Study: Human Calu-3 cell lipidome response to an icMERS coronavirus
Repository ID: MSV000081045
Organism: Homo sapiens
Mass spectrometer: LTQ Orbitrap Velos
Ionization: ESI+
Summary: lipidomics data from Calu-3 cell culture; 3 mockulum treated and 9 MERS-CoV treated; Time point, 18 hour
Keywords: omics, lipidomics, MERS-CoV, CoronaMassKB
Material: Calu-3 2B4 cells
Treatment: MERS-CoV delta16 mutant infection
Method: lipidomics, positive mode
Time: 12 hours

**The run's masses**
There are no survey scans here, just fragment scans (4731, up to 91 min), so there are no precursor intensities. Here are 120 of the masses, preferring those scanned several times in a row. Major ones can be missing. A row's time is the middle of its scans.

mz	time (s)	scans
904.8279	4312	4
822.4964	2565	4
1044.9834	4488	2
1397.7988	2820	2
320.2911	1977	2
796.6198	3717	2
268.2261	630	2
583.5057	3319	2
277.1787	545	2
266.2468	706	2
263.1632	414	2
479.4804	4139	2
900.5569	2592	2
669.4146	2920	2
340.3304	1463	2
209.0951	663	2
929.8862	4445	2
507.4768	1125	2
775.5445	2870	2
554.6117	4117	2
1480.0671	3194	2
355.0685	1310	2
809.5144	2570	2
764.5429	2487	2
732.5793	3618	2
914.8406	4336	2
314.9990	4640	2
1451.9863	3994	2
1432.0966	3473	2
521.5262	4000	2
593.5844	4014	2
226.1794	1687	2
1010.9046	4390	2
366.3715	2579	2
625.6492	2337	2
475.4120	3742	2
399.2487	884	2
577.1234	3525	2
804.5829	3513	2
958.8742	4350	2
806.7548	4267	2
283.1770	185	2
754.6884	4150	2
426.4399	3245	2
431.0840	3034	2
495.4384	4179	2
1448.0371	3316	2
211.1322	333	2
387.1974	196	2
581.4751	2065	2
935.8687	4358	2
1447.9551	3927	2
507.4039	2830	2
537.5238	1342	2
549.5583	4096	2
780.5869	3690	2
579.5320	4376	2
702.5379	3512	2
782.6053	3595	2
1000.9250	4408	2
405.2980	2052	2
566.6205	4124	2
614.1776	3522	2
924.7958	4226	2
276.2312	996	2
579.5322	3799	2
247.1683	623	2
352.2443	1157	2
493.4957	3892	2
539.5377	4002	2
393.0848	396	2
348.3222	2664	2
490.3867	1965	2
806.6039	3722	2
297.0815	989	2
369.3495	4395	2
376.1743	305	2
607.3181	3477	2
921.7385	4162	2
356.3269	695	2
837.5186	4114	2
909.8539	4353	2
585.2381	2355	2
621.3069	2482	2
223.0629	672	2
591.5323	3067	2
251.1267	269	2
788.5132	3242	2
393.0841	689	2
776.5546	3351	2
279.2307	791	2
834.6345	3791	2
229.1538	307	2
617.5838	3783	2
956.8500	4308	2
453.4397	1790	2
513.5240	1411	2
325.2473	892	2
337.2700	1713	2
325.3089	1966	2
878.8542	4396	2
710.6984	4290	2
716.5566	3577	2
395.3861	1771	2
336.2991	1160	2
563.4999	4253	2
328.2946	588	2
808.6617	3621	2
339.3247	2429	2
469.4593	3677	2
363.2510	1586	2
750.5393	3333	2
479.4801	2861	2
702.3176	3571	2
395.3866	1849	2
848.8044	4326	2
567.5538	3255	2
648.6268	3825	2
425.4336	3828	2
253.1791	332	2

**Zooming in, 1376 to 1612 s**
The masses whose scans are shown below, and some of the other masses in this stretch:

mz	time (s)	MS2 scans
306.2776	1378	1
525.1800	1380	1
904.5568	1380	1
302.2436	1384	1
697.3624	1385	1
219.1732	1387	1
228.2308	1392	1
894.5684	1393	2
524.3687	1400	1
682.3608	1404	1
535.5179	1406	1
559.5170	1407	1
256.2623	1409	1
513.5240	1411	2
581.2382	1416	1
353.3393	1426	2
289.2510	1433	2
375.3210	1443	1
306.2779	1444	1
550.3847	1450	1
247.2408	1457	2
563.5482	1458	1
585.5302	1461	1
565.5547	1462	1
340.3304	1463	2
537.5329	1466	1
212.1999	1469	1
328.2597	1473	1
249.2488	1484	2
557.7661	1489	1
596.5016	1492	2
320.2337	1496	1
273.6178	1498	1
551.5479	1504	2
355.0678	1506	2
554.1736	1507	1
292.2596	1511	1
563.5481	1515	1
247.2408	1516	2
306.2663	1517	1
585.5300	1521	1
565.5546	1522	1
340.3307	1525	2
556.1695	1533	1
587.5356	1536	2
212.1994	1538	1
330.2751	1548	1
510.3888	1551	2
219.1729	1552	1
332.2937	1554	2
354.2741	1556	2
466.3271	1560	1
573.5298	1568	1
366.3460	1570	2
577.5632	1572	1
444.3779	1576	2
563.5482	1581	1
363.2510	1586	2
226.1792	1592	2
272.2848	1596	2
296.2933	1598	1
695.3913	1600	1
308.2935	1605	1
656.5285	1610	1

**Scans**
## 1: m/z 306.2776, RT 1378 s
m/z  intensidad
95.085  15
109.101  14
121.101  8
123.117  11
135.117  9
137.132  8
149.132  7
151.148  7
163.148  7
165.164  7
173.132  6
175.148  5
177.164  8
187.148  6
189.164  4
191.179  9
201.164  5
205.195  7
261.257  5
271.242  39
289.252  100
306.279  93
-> The ion is C20H36NO+. (p = 1.00).
Peak assignments: 306.279: C20H36NO+ (precursor); 289.252: C20H33O+ (NH3 lost); 271.242: C20H31+ (H2O + NH3 lost); 261.257: C19H33+ (CH3NO lost); 205.195: C15H25+; 191.179: C14H23+; 189.164: C14H21+; 177.164: C13H21+; 175.148: C13H19+; 165.164: C12H21+; 163.148: C12H19+; 151.148: C11H19+; 149.132: C11H17+; 137.132: C10H17+; 135.117: C10H15+; 123.117: C9H15+; 121.101: C9H13+; 109.101: C8H13+; 95.085: C7H11+

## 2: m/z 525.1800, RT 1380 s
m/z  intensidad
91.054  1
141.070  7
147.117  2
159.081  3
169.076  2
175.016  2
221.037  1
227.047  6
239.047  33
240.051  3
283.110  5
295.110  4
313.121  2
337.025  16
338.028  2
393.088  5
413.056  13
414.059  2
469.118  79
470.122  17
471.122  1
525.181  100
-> Likely formula C25H34O8P2 ([M+H]+, ion C25H35O8P2+). (p = 0.75).
Chance of each structure for C25H34O8P2 [M+H]+: CC(C)(C)c1ccc(OP2(=O)OCC3(CO2)COP(=O)(Oc2ccc(C(C)(C)C)cc2)OC3)cc1 (in silico): 0.12; CC(C)(C)c1ccccc1OP1(=O)OCC2(CO1)COP(=O)(Oc1ccccc1C(C)(C)C)OC2 (in silico): 0.05; not listed: 0.83
Peak assignments: 525.181: C25H35O8P2+ (precursor); 469.118: C21H27O8P2+ (C4H8 lost); 413.056: C17H19O8P2+; 337.025: C11H15O8P2+; 295.110: C15H20O4P+; 283.110: C14H20O4P+; 239.047: C11H12O4P+; 227.047: C10H12O4P+; 141.070: C11H9+

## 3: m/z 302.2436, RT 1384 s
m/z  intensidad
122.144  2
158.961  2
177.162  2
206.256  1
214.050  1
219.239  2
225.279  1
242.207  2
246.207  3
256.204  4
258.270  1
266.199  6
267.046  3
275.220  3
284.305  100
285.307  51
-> The ion is C18H33NNaO+. This ion alone may not settle the call. Much of the strong signal is not assigned to this ion.

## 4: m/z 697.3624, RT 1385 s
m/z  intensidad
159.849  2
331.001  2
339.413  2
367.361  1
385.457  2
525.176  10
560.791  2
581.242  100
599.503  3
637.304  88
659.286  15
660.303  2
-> Candidate ion formulas, none certain: C32H57O16+ 0.32.

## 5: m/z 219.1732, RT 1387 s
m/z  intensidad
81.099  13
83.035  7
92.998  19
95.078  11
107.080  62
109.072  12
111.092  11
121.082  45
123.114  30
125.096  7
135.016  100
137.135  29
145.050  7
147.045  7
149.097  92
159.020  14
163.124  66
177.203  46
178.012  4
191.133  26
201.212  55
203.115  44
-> Small ions: 163.124 C10H15N2+, 125.096 C8H13O+.

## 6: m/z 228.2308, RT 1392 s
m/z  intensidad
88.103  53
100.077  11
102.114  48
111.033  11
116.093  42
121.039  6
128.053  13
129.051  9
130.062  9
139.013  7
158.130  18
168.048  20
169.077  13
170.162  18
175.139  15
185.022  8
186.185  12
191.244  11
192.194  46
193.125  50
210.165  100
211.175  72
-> Tentative composition C14H30NO+. This scan alone may not settle the call. Much of the strong signal is not assigned to this ion.

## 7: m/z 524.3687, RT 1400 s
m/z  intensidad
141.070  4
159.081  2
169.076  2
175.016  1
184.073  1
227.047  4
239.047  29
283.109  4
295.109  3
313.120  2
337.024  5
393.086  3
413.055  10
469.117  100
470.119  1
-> The ion is C26H55NO7P+. Much of the strong signal is not assigned to this ion.

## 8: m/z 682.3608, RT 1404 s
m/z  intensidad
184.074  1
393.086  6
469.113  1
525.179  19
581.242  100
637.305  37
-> Candidate ion formulas, none certain: C44H48N3O4+ 0.09. Losses from the precursor: C2H7N to 637.305.

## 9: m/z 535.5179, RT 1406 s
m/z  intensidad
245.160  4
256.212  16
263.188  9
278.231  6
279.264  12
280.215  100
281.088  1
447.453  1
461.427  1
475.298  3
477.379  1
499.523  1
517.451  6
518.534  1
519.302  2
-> Candidate ion formulas, none certain: C34H67N2O2+ 0.14.

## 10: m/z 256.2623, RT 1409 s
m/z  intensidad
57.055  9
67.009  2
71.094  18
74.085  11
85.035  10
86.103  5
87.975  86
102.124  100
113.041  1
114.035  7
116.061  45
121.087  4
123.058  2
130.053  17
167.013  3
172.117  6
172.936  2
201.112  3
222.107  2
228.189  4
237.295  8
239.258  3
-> Tentative composition C16H34NO+. This scan alone may not settle the call. Much of the strong signal is not assigned to this ion.

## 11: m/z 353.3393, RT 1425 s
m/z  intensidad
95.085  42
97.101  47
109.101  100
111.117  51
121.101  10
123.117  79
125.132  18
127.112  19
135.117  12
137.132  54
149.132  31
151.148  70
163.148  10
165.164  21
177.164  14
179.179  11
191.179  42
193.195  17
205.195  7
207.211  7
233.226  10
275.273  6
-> Likely formula C23H44O2 ([M+H]+, ion C23H45O2+). (p = 0.93).
Peak assignments: 275.273: C20H35+; 207.211: C15H27+; 193.195: C14H25+; 191.179: C14H23+; 179.179: C13H23+; 177.164: C13H21+; 165.164: C12H21+; 163.148: C12H19+; 151.148: C11H19+; 149.132: C11H17+; 137.132: C10H17+; 135.117: C10H15+; 127.112: C8H15O+; 125.132: C9H17+; 123.117: C9H15+; 121.101: C9H13+; 111.117: C8H15+; 109.101: C8H13+; 97.101: C7H13+; 95.085: C7H11+

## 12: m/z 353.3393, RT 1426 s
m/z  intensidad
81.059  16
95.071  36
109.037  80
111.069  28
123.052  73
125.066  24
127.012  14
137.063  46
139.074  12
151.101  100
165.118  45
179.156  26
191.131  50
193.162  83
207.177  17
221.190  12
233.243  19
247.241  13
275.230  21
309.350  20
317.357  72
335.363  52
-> The ion is C23H45O2+. This scan alone may not settle the call. Much of the strong signal is not assigned to this ion.

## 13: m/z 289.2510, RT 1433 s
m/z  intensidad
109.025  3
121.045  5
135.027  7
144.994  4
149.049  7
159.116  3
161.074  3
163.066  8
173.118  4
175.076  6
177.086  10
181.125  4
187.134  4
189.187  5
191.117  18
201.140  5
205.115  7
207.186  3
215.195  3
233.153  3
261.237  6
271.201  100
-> The ion is C20H33O+. This scan alone may not settle the call. Much of the strong signal is not assigned to this ion.

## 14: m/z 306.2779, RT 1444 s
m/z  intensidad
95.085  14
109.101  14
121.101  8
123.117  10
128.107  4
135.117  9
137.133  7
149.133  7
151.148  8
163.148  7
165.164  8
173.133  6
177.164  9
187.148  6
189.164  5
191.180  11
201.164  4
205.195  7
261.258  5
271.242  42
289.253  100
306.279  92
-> The ion is C20H36NO+. (p = 1.00).
Peak assignments: 306.279: C20H36NO+ (precursor); 289.253: C20H33O+ (NH3 lost); 271.242: C20H31+ (H2O + NH3 lost); 261.258: C19H33+ (CH3NO lost); 205.195: C15H25+; 191.180: C14H23+; 189.164: C14H21+; 177.164: C13H21+; 165.164: C12H21+; 163.148: C12H19+; 151.148: C11H19+; 149.133: C11H17+; 137.133: C10H17+; 135.117: C10H15+; 128.107: C7H14NO+; 123.117: C9H15+; 121.101: C9H13+; 109.101: C8H13+; 95.085: C7H11+

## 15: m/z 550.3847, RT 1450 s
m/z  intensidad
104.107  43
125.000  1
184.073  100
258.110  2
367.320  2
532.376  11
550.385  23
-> Fragments are those of a lysophosphatidylcholine. Mass fits LPC 20:1, C28H56NO7P, as [M+H]+. Double-bond position and branching are not determined.
Peak assignments: 550.385: C28H57NO7P+ (precursor); 532.376: C28H55NO6P+ (H2O lost); 184.073: C5H15NO4P+; 104.107: C5H14NO+

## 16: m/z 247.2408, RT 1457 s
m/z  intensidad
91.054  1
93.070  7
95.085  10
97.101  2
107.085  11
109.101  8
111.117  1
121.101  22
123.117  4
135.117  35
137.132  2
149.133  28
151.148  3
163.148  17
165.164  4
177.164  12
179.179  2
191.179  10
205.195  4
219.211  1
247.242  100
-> The ion is C18H31+. (p = 1.00).
Peak assignments: 247.242: C18H31+ (precursor); 205.195: C15H25+ (C3H6 lost); 191.179: C14H23+ (C4H8 lost); 179.179: C13H23+ (C5H8 lost); 177.164: C13H21+ (C5H10 lost); 165.164: C12H21+ (C6H10 lost); 163.148: C12H19+ (C6H12 lost); 151.148: C11H19+ (C7H12 lost); 149.133: C11H17+ (C7H14 lost); 137.132: C10H17+; 135.117: C10H15+; 123.117: C9H15+; 121.101: C9H13+; 109.101: C8H13+; 107.085: C8H11+; 97.101: C7H13+; 95.085: C7H11+; 93.070: C7H9+

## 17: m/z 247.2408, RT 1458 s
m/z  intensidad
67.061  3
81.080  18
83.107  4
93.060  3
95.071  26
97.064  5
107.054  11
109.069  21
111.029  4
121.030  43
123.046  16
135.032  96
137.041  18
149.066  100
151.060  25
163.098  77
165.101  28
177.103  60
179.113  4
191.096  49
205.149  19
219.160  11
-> The ion is C18H31+. This scan alone may not settle the call. Much of the strong signal is not assigned to this ion.

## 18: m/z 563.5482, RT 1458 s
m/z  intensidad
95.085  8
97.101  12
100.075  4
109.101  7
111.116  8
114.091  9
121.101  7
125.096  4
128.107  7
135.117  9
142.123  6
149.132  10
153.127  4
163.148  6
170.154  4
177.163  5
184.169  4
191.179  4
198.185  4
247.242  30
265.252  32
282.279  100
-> The ion is C36H71N2O2+. (p = 1.00). Class: Fatty Acyls.
Peak assignments: 282.279: C18H36NO+; 265.252: C18H33O+; 247.242: C18H31+; 177.163: C13H21+; 170.154: C10H20NO+; 163.148: C12H19+; 149.132: C11H17+; 142.123: C8H16NO+; 135.117: C10H15+; 128.107: C7H14NO+; 121.101: C9H13+; 114.091: C6H12NO+; 111.116: C8H15+; 109.101: C8H13+; 100.075: C5H10NO+; 97.101: C7H13+; 95.085: C7H11+

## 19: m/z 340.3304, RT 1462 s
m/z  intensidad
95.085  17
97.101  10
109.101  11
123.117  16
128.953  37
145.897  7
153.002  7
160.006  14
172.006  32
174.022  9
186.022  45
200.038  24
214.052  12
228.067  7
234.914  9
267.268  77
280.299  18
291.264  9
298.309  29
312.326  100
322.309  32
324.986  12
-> Small ions: 123.117 C9H15+, 109.101 C8H13+, 97.101 C7H13+, 95.085 C7H11+.

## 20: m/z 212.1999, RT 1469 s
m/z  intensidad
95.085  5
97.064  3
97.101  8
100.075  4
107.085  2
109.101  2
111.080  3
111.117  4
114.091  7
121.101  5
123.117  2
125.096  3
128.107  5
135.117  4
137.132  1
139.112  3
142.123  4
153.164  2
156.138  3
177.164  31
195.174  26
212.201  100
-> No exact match. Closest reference: delta-Tridecalactone, CCCCCCCCC1CCCC(=O)O1 ([M+H]+ 213.1849), shifted by -0.9840 (+HN -O). Likely C13H25NO, observed as [M+H]+. Probably O replaced by NH (such as acid to amide); the site is not known. The formula is firmer than the structure.
Peak assignments: 212.201: C13H26NO+ (precursor); 195.174: C13H23O+ (NH3 lost); 177.164: C13H21+ (H2O + NH3 lost); 156.138: C9H18NO+ (C4H8 lost); 142.123: C8H16NO+ (C5H10 lost); 139.112: C9H15O+ (C4H11N lost); 137.132: C10H17+ (C3H9NO lost); 135.117: C10H15+; 128.107: C7H14NO+ (C6H12 lost); 125.096: C8H13O+ (C5H13N lost); 123.117: C9H15+ (C4H11NO lost); 114.091: C6H12NO+ (C7H14 lost); 111.117: C8H15+; 109.101: C8H13+; 107.085: C8H11+; 100.075: C5H10NO+; 97.101: C7H13+; 95.085: C7H11+

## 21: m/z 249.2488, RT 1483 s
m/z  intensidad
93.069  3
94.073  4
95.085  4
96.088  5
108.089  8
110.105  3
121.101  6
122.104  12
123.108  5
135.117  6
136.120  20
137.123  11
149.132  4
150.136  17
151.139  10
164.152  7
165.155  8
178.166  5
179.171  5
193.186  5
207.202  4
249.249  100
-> Losses from the precursor: C3H6 to 207.202, C4H8 to 193.186.

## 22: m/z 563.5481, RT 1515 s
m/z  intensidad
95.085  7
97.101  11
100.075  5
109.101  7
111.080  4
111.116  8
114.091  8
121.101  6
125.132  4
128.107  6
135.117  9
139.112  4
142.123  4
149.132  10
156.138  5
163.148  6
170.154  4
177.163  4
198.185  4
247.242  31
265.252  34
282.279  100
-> The ion is C36H71N2O2+. (p = 1.00).
Peak assignments: 282.279: C18H36NO+; 265.252: C18H33O+; 247.242: C18H31+; 177.163: C13H21+; 163.148: C12H19+; 156.138: C9H18NO+; 149.132: C11H17+; 142.123: C8H16NO+; 135.117: C10H15+; 128.107: C7H14NO+; 121.101: C9H13+; 114.091: C6H12NO+; 111.116: C8H15+; 109.101: C8H13+; 100.075: C5H10NO+; 97.101: C7H13+; 95.085: C7H11+

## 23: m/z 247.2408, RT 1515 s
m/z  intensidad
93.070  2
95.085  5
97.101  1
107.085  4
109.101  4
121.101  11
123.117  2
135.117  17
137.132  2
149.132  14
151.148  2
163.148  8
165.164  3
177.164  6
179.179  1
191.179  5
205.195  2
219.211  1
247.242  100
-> The ion is C18H31+. (p = 1.00).
Peak assignments: 247.242: C18H31+ (precursor); 205.195: C15H25+ (C3H6 lost); 191.179: C14H23+ (C4H8 lost); 179.179: C13H23+ (C5H8 lost); 177.164: C13H21+ (C5H10 lost); 165.164: C12H21+ (C6H10 lost); 163.148: C12H19+ (C6H12 lost); 151.148: C11H19+ (C7H12 lost); 149.132: C11H17+ (C7H14 lost); 137.132: C10H17+; 135.117: C10H15+; 123.117: C9H15+; 121.101: C9H13+; 109.101: C8H13+; 107.085: C8H11+; 97.101: C7H13+; 95.085: C7H11+; 93.070: C7H9+

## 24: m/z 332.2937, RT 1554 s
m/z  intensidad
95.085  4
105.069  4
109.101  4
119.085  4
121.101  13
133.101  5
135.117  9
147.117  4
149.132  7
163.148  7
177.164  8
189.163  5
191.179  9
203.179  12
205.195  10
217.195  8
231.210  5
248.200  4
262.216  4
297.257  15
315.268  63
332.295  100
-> The ion is C22H38NO+. (p = 1.00).
Peak assignments: 332.295: C22H38NO+ (precursor); 315.268: C22H35O+ (NH3 lost); 297.257: C22H33+ (H2O + NH3 lost); 262.216: C17H28NO+ (C5H10 lost); 248.200: C16H26NO+ (C6H12 lost); 231.210: C17H27+; 217.195: C16H25+; 205.195: C15H25+; 203.179: C15H23+; 191.179: C14H23+; 189.163: C14H21+; 177.164: C13H21+; 163.148: C12H19+; 149.132: C11H17+; 147.117: C11H15+; 135.117: C10H15+; 133.101: C10H13+; 121.101: C9H13+; 119.085: C9H11+; 109.101: C8H13+; 105.069: C8H9+; 95.085: C7H11+

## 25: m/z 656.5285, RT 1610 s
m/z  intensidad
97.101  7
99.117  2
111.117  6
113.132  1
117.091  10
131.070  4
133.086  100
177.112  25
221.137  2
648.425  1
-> [M+NH4]+ of C34H70O10; a weak lead is CCCCCCCCCCCCCCCCOCCOCCOCCOCCOCCOCCOCCOCCOCCO or something close to it. (p = 0.63).
Peak assignments: 117.091: C6H13O2+; 111.117: C8H15+; 97.101: C7H13+

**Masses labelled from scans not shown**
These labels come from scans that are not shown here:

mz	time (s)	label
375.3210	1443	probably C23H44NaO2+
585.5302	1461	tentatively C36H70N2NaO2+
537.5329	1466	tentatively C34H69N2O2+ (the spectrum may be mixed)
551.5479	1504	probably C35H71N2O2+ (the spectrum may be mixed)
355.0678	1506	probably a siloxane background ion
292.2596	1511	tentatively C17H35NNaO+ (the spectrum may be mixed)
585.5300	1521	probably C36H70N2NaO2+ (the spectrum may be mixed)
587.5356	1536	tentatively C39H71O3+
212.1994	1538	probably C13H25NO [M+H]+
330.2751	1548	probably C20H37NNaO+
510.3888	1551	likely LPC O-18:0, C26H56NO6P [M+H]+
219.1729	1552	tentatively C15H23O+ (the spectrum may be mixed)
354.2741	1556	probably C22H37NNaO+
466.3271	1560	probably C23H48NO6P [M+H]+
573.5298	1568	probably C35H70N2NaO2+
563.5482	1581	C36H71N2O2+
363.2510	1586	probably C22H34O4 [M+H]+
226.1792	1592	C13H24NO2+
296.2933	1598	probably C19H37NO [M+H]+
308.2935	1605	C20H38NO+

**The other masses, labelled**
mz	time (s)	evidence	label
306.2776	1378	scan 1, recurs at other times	C20H36NO+ (perhaps background, or a peak's tail)
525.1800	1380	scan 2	probably C25H34O8P2 [M+H]+
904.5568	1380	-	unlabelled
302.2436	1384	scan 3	probably C18H33NNaO+ (the spectrum may be mixed)
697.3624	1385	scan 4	unlabelled
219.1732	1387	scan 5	unlabelled
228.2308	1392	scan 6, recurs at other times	tentatively C14H30NO+ (the spectrum may be mixed) (perhaps background, or a peak's tail)
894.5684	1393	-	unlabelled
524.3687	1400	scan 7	probably C26H55NO7P+ (the spectrum may be mixed)
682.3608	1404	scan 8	unlabelled
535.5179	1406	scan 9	unlabelled
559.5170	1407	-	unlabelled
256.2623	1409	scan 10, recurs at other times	tentatively C16H34NO+ (the spectrum may be mixed) (perhaps background, or a peak's tail)
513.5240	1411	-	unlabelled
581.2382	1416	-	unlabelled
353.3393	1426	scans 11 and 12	probably C23H44O2 [M+H]+
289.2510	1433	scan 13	probably C20H33O+ (the spectrum may be mixed)
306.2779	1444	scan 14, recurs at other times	C20H36NO+ (perhaps background, or a peak's tail)
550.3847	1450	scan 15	LPC 20:1, C28H56NO7P [M+H]+
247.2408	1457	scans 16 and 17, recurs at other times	C18H31+ (perhaps background, or a peak's tail)
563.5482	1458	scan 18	C36H71N2O2+
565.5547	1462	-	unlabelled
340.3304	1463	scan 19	unlabelled
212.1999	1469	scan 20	probably C13H25NO [M+H]+
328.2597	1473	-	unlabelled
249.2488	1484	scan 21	unlabelled
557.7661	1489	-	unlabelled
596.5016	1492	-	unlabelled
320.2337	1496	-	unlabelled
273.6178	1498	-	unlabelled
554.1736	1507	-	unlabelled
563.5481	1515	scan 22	C36H71N2O2+
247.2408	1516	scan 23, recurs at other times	C18H31+ (perhaps background, or a peak's tail)
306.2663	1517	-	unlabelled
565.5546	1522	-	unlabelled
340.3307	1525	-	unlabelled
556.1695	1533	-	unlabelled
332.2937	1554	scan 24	C22H38NO+
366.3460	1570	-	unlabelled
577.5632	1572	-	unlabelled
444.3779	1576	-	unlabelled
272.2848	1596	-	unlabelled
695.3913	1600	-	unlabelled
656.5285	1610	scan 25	tentatively CCCCCCCCCCCCCCCCOCCOCCOCCOCCOCCOCCOCCOCCOCCO or an isomer, C34H70O10 [M+NH4]+, usually a lab contaminant